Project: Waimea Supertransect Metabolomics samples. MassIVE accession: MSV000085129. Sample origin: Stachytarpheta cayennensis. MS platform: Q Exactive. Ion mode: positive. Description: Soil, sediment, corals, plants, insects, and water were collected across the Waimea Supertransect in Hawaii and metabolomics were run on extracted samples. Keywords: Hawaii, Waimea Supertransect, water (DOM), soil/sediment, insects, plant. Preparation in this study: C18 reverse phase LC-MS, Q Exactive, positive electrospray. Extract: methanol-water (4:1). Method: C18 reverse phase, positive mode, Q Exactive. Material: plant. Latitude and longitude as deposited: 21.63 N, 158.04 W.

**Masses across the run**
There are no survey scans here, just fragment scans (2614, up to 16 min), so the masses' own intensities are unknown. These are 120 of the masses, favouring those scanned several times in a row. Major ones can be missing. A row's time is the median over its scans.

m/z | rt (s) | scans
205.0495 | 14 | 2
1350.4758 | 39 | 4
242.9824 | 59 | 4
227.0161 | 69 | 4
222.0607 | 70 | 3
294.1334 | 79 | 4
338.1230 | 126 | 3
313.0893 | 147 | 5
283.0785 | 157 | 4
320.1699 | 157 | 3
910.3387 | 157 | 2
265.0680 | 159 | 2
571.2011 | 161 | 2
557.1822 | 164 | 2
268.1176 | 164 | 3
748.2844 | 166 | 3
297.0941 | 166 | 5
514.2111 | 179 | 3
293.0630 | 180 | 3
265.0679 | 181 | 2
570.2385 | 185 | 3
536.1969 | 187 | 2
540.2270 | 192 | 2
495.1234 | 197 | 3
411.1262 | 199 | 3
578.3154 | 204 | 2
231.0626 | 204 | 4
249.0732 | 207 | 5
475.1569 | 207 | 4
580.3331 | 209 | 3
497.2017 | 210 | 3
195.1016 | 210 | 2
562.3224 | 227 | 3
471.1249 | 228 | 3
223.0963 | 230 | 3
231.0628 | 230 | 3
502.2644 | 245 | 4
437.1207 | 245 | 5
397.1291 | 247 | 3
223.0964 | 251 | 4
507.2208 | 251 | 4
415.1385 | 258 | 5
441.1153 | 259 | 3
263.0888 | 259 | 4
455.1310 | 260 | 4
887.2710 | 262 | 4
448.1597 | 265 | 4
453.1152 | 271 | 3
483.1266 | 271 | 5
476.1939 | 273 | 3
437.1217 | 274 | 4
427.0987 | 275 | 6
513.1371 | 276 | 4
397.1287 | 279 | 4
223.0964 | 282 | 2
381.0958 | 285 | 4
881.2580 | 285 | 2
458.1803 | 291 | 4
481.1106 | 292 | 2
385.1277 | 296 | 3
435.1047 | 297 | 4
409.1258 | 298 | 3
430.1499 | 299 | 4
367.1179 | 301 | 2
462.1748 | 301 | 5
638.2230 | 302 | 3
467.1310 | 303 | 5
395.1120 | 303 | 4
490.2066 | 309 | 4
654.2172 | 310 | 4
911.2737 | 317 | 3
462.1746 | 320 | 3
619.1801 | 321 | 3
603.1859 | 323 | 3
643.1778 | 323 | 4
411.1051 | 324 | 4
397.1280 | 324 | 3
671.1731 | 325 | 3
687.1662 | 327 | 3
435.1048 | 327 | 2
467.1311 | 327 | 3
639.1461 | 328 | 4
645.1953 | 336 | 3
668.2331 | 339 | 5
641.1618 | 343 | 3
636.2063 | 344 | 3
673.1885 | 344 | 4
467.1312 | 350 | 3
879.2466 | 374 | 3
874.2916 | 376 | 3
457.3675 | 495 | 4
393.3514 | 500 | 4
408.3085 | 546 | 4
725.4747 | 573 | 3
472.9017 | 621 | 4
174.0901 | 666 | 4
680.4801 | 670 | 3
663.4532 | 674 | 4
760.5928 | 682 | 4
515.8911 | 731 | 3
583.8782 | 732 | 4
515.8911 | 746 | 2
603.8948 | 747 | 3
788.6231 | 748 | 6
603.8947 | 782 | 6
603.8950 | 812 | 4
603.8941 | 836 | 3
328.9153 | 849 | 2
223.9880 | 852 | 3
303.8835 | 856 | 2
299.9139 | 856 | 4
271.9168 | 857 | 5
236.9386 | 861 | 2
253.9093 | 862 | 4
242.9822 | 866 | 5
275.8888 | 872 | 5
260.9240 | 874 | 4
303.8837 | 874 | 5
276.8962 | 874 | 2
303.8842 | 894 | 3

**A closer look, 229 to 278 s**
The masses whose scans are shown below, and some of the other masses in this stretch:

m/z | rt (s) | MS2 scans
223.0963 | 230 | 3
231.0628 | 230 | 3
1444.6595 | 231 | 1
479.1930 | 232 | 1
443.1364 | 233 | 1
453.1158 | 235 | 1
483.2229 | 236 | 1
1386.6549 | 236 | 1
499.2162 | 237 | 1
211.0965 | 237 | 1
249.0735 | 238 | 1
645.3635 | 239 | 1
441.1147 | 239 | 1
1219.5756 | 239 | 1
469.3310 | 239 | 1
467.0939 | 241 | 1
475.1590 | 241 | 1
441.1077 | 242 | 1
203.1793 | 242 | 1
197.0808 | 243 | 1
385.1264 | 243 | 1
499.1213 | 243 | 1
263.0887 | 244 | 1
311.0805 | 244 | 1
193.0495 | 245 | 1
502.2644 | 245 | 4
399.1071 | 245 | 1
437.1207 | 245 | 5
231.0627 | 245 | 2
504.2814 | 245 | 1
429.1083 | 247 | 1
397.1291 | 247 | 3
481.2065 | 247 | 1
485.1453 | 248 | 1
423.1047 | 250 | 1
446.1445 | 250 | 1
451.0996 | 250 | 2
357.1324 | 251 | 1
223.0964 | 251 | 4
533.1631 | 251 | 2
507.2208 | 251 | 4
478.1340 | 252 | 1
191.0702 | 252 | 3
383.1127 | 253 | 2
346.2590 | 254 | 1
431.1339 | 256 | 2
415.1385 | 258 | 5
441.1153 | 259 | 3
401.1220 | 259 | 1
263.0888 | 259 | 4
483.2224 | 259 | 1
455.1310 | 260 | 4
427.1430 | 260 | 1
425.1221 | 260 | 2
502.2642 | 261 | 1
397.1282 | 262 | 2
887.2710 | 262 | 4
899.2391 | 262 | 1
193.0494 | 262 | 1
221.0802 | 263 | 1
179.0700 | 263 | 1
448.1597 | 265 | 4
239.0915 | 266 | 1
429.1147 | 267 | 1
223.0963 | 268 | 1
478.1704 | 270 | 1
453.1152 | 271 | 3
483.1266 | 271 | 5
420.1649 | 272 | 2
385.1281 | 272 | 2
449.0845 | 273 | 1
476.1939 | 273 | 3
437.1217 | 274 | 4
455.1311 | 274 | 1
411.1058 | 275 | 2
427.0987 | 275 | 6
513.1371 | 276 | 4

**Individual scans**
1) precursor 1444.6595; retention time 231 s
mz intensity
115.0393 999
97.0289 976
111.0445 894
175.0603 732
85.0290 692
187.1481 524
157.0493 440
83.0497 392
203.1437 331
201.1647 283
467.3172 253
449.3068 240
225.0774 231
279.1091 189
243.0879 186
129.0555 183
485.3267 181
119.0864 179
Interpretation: Low-mass fragments fit 115.0393 C5H7O3+, 111.0445 C6H7O2+, 97.0289 C5H5O2+, 85.0290 C4H5O2+, 83.0497 C5H7O+.

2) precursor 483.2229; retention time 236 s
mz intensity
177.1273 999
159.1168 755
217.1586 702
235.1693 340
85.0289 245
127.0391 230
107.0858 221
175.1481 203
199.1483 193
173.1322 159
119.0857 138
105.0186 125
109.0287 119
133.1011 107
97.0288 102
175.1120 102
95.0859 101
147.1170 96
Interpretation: Peaks explained: 217.1586 C15H21O+, 177.1273 C12H17O+, 159.1168 C12H15+. Ion formula C24H35O10+; adduct and structure open.

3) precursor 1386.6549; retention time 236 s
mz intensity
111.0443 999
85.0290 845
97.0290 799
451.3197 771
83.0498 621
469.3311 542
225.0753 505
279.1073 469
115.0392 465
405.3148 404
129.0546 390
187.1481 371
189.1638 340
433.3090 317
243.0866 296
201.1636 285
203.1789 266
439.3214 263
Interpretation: Low-mass fragments fit 115.0392 C5H7O3+, 111.0443 C6H7O2+, 97.0290 C5H5O2+, 85.0290 C4H5O2+, 83.0498 C5H7O+.

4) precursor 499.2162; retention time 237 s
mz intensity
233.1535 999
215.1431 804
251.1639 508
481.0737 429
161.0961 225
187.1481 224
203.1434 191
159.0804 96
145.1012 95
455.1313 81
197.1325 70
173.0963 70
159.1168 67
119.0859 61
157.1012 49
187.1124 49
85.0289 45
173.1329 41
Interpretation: C24H35O11+; most likely C24H34O11 as [M+H]+. No structure assigned. Likely class: Prenol lipids.

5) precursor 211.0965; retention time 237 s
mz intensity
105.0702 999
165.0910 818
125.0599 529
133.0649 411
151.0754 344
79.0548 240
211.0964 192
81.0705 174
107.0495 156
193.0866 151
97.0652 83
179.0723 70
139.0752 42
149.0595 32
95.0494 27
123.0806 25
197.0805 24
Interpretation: Peaks explained: 165.0910 C10H13O2+, 105.0702 C8H9+. Level 3: related to the [M+H]+ ion of 1-acetyl-2,4-dimethoxybenzene, COc1ccc(C(C)=O)c(OC)c1, with +CH2O (+30.0106 Da). Ion C11H15O4+, neutral C11H14O4. Treat the relationship as a lead only.

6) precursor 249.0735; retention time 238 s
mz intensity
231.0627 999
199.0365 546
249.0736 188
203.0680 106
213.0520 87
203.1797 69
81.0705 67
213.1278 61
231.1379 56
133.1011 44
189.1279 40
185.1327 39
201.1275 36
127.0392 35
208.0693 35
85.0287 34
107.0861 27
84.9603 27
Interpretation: Peaks explained: 231.0627 C11H12NaO4+, 203.0680 C10H12NaO3+. Tentatively Genipin, COC(=O)C1=COC(O)C2C(CO)=CCC12 (C11H14O5, [M+Na]+). Likely class: Prenol lipids.
Ranked candidates for C11H14O5 [M+Na]+:
  Genipin, COC(=O)C1=COC(O)C2C(CO)=CCC12 (56%)
  COC(=O)C1=C2CCC(C)=C2C(O)OC1O (7%)
  something else (37%)

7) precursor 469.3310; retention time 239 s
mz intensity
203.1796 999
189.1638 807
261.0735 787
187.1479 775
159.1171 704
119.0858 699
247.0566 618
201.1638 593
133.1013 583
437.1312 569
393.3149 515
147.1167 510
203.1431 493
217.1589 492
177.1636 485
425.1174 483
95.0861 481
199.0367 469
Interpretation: Fragment formulas: 203.1796 C15H23+, 189.1638 C14H21+, 187.1479 C14H19+. Ion formula C30H45O4+; adduct and structure open. Likely class: Prenol lipids.

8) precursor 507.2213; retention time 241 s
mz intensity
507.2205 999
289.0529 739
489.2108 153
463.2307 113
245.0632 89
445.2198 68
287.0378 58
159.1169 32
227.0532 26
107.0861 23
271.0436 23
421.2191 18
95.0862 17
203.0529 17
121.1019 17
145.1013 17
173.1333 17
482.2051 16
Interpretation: Fragment formulas: 489.2108 C24H34NaO9+, 463.2307 C23H36NaO8+, 445.2198 C23H34NaO7+, 289.0529 C9H14NaO9+, 287.0378 C9H12NaO9+, 245.0632 C8H14NaO7+. C24H36NaO10+; most likely C24H36O10 as [M+Na]+. No structure assigned. Likely class: Prenol lipids.

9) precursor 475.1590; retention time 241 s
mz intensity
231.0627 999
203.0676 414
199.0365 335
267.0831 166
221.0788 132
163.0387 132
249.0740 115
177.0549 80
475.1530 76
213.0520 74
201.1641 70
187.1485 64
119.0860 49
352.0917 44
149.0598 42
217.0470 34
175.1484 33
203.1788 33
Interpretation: Elutes with scan 6, and together they fit one molecule, C11H14O5, as [M+Na]+ there and [2M+Na]+ here. The ion is then C22H28NaO10+.

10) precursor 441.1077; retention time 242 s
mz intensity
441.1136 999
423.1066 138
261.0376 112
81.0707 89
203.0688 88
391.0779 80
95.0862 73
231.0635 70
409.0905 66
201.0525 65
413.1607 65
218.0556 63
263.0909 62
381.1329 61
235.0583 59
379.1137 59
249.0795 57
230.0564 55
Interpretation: Low-mass fragments fit 95.0862 C7H11+.

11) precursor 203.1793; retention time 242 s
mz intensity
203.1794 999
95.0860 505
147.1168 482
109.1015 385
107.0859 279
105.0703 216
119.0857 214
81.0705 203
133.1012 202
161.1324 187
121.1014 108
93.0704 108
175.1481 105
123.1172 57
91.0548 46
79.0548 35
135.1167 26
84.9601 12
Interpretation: Fragment formulas: 147.1168 C11H15+, 109.1015 C8H13+, 107.0859 C8H11+, 95.0860 C7H11+. Ion formula C15H23+; adduct and structure open.

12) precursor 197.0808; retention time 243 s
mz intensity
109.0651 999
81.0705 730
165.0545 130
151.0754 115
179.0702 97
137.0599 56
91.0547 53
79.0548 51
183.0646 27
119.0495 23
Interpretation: Peaks explained: 179.0702 C10H11O3+, 151.0754 C9H11O2+, 137.0599 C8H9O2+, 109.0651 C7H9O+, 91.0547 C7H7+, 81.0705 C6H9+. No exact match. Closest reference: Terrein, CCCC1CC(=O)C(=O)C1=O ([M+H]+ 155.0703), shifted by +42.0106 (+C2H2O). So [M+H]+ of C10H12O4. Treat the relationship as a lead only.

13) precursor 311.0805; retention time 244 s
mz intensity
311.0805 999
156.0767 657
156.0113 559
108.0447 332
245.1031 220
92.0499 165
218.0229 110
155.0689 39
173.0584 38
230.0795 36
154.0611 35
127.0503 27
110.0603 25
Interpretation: Assigned ions: 156.0767 C6H10N3O2+, 156.0113 C6H6NO2S+, 108.0447 C6H6NO+. Sulfadimethoxine, C12H14N4O4S, [M+H]+, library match (level 2). SMILES COc1cc(NS(=O)(=O)c2ccc(N)cc2)nc(OC)n1 The isomer Sulfadoxine (COc1ncnc(NS(=O)(=O)c2ccc(N)cc2)c1OC) fits about as well. Class: Benzenoids > Benzene and substituted derivatives.

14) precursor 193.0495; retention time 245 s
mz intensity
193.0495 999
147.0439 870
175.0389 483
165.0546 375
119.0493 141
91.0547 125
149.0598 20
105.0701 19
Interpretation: Peaks explained: 175.0389 C10H7O3+, 165.0546 C9H9O3+, 147.0439 C9H7O2+, 119.0493 C8H7O+, 91.0547 C7H7+. Ion formula C10H9O4+; adduct and structure open.

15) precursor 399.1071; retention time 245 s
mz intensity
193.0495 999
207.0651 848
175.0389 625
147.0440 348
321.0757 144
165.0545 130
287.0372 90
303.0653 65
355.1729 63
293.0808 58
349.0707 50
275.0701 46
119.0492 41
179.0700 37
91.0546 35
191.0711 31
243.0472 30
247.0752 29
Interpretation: Fragments: 321.0757 C19H13O5+, 207.0651 C11H11O4+, 193.0495 C10H9O4+, 175.0389 C10H7O3+, 165.0545 C9H9O3+, 147.0440 C9H7O2+. Tentative composition C21H19O8+.

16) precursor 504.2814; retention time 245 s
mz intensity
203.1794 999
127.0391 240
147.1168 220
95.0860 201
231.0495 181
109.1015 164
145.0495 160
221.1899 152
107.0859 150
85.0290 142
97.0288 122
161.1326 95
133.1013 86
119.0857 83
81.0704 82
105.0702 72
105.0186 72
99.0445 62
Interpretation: Fragment formulas: 231.0495 C9H11O7+, 203.1794 C15H23+, 147.1168 C11H15+, 127.0391 C6H7O3+, 109.1015 C8H13+, 95.0860 C7H11+. C24H42NO10+; most likely C24H38O10 as [M+NH4]+. No structure assigned.

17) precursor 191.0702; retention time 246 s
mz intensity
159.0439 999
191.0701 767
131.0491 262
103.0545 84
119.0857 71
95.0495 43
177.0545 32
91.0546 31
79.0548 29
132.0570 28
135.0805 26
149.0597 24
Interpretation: Fragment formulas: 159.0439 C10H7O2+, 131.0491 C9H7O+. Ion formula C11H11O3+; adduct and structure open.

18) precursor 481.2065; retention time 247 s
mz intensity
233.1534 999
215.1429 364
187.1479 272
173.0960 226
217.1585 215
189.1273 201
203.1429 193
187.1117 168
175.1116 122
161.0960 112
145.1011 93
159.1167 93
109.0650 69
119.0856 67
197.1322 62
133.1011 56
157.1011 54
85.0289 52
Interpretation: Fragment formulas: 233.1534 C15H21O2+, 217.1585 C15H21O+, 215.1429 C15H19O+, 189.1273 C13H17O+, 187.1479 C14H19+, 173.0960 C12H13O+. Ion formula C24H33O10+; adduct and structure open. Likely class: Prenol lipids.

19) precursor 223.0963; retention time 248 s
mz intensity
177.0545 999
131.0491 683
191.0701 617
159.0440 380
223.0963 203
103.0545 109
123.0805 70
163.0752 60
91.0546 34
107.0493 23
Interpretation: Assigned product ions: 191.0701 C11H11O3+, 177.0545 C10H9O3+, 159.0440 C10H7O2+, 131.0491 C9H7O+. Ion formula C12H15O4+; adduct and structure open.

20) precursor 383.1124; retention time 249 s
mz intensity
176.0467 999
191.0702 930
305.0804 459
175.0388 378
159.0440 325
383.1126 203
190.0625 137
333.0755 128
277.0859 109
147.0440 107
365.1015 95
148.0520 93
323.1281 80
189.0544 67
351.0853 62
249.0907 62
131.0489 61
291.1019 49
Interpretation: Fragment formulas: 191.0702 C11H11O3+, 175.0388 C10H7O3+. Ion formula C21H19O7+; adduct and structure open.

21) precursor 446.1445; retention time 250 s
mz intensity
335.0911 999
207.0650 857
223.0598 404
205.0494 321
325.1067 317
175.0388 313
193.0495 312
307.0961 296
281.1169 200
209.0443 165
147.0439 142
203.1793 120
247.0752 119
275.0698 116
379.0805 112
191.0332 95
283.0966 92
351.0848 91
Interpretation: Fragments: 335.0911 C20H15O5+, 223.0598 C11H11O5+, 207.0650 C11H11O4+, 205.0494 C11H9O4+. C22H24NO9+; most likely C22H20O9 as [M+NH4]+. No structure assigned.

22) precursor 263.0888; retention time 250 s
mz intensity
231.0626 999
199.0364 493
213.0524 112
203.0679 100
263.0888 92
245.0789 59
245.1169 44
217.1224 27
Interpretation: Ion formula C12H16NaO5+; adduct and structure open. Another ion of the same compound would help confirm this.

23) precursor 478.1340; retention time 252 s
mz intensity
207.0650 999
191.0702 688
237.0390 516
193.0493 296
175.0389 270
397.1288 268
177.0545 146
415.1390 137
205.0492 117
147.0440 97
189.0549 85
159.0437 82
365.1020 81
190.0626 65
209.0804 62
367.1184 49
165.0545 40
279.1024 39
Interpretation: Fragments: 207.0650 C11H11O4+, 191.0702 C11H11O3+. C22H24NO11+; most likely C22H20O11 as [M+NH4]+. No structure assigned.

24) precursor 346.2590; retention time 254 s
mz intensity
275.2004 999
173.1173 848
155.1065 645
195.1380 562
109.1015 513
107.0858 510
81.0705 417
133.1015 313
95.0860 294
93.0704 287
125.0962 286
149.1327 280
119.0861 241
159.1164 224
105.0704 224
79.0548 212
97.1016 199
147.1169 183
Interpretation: C18H36NO5+; most likely C18H32O5 as [M+NH4]+. No structure assigned. Likely class: Fatty Acyls.

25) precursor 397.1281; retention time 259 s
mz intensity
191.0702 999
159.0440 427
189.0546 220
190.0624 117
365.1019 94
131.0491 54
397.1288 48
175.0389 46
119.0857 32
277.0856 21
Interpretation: Fragment formulas: 191.0702 C11H11O3+, 159.0440 C10H7O2+. Ion formula C22H21O7+; adduct and structure open.

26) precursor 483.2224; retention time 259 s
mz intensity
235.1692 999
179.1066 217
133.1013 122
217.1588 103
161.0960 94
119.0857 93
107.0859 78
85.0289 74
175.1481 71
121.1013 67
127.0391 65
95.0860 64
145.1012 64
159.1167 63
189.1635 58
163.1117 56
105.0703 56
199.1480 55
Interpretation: Assigned ions: 235.1692 C15H23O2+, 217.1588 C15H21O+, 179.1066 C11H15O2+, 161.0960 C11H13O+, 133.1013 C10H13+, 119.0857 C9H11+. Ion formula C24H35O10+; adduct and structure open. Likely class: Prenol lipids.

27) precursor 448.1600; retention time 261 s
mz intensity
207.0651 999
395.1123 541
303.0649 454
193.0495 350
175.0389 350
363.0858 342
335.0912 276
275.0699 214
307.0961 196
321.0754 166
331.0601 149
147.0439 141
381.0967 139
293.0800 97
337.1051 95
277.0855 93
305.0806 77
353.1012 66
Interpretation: C22H26NO9+; most likely C22H22O9 as [M+NH4]+. No structure assigned. Another ion of the same compound would help confirm this.

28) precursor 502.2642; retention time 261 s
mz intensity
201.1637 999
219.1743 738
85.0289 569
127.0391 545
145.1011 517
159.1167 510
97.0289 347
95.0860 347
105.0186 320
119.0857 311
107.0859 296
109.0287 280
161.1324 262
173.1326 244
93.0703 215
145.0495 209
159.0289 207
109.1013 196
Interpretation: Fragment formulas: 219.1743 C15H23O+, 201.1637 C15H21+. C24H40NO10+; most likely C24H36O10 as [M+NH4]+. No structure assigned. Likely class: Prenol lipids.

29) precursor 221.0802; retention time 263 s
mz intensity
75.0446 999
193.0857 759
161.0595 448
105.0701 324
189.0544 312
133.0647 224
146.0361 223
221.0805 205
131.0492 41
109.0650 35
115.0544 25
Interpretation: Fragments: 193.0857 C11H13O3+, 161.0595 C10H9O2+, 105.0701 C8H9+, 75.0446 C3H7O2+. Ion formula C12H13O4+; adduct and structure open.

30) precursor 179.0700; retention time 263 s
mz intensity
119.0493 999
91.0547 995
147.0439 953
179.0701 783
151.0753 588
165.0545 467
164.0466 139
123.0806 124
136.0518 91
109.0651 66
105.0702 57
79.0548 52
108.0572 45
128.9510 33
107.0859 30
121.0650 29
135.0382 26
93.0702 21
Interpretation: Ion formula C10H11O3+; adduct and structure open.

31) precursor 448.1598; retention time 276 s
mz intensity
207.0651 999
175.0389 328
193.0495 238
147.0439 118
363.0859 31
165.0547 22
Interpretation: Assigned ions: 207.0651 C11H11O4+, 175.0389 C10H7O3+. Tentative composition C22H26NO9+.

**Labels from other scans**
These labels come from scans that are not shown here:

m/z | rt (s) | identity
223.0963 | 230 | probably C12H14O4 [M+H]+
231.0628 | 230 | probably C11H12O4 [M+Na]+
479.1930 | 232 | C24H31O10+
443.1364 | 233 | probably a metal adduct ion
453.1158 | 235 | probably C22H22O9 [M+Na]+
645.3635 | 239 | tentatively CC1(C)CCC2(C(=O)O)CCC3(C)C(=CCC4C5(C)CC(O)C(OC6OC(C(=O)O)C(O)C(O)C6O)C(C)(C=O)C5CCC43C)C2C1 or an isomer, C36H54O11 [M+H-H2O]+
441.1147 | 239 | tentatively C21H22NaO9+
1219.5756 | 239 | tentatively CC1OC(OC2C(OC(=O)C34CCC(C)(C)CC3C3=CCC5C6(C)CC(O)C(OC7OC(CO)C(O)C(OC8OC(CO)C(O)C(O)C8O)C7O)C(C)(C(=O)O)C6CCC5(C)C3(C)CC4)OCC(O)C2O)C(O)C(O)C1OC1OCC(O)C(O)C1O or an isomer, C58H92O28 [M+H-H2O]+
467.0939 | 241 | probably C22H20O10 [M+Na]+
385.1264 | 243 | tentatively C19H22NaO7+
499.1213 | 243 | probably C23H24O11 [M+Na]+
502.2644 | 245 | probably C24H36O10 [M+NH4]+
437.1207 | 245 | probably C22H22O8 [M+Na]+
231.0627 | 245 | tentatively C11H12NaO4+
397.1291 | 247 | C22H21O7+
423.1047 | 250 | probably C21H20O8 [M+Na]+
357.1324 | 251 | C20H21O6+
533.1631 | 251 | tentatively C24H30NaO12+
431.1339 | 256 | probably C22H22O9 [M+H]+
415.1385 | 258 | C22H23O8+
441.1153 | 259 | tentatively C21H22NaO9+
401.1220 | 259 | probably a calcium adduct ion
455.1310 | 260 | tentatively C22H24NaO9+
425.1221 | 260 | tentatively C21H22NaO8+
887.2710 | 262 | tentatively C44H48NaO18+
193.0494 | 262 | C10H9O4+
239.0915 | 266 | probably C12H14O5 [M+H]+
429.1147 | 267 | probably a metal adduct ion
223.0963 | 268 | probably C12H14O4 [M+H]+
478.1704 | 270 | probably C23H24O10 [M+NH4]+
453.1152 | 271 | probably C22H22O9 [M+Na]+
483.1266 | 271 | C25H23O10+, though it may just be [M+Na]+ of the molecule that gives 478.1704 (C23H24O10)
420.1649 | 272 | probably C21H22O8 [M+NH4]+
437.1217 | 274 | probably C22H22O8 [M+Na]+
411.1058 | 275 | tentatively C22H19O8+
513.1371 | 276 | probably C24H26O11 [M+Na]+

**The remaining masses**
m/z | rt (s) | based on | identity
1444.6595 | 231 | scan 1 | unknown
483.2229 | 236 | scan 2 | C24H35O10+
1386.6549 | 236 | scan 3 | unknown
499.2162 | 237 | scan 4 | probably C24H34O11 [M+H]+
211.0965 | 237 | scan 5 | probably C11H14O4 [M+H]+
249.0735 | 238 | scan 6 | tentatively Genipin, C11H14O5 [M+Na]+
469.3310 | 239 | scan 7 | C30H45O4+
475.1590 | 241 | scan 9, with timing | probably [2M+Na]+ of the molecule that gives 249.0735 (tentatively Genipin)
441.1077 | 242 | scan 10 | unknown
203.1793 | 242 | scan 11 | C15H23+
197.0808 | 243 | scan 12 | probably C10H12O4 [M+H]+
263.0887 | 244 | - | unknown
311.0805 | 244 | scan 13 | putatively Sulfadimethoxine or an isomer, C12H14N4O4S [M+H]+, often an added standard
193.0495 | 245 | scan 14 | C10H9O4+
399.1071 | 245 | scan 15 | tentatively C21H19O8+
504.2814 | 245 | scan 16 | probably C24H38O10 [M+NH4]+
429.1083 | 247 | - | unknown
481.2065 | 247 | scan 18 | C24H33O10+
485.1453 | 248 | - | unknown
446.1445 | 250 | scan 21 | probably C22H20O9 [M+NH4]+
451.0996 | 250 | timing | probably [M+Na]+ of the molecule that gives 446.1445 (C22H20O9)
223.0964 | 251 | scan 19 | C12H15O4+
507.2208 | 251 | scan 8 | probably C24H36O10 [M+Na]+
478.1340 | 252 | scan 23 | probably C22H20O11 [M+NH4]+
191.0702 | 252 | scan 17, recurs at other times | C11H11O3+ (perhaps background, or a peak's tail)
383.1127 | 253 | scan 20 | C21H19O7+
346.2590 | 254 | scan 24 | probably C18H32O5 [M+NH4]+
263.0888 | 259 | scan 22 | probably C12H16NaO5+
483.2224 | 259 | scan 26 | C24H35O10+
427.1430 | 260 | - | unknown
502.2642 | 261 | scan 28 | probably C24H36O10 [M+NH4]+
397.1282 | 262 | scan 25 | C22H21O7+
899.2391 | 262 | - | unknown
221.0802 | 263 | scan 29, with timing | probably [M+H-H2O]+ of the molecule that gives 239.0915 (C12H14O5)
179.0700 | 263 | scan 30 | C10H11O3+
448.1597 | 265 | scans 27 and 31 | probably C22H22O9 [M+NH4]+
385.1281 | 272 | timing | probably [M+H-H2O]+ of the molecule that gives 420.1649 (C21H22O8)
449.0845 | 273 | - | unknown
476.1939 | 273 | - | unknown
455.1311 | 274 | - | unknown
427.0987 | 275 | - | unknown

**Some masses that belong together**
- At 238 s, 2 masses probably come from one molecule, tentatively Genipin (C11H14O5): 249.0735 [M+Na]+ and 475.1590 [2M+Na]+.
- At 250 s, 2 masses probably come from one molecule, C22H20O9: 446.1445 [M+NH4]+ and 451.0996 [M+Na]+.
- At 266 s, 2 masses probably come from one molecule, C12H14O5: 239.0915 [M+H]+ and 221.0802 [M+H-H2O]+.
- At 272 s, 2 masses probably come from one molecule, C21H22O8: 420.1649 [M+NH4]+ and 385.1281 [M+H-H2O]+.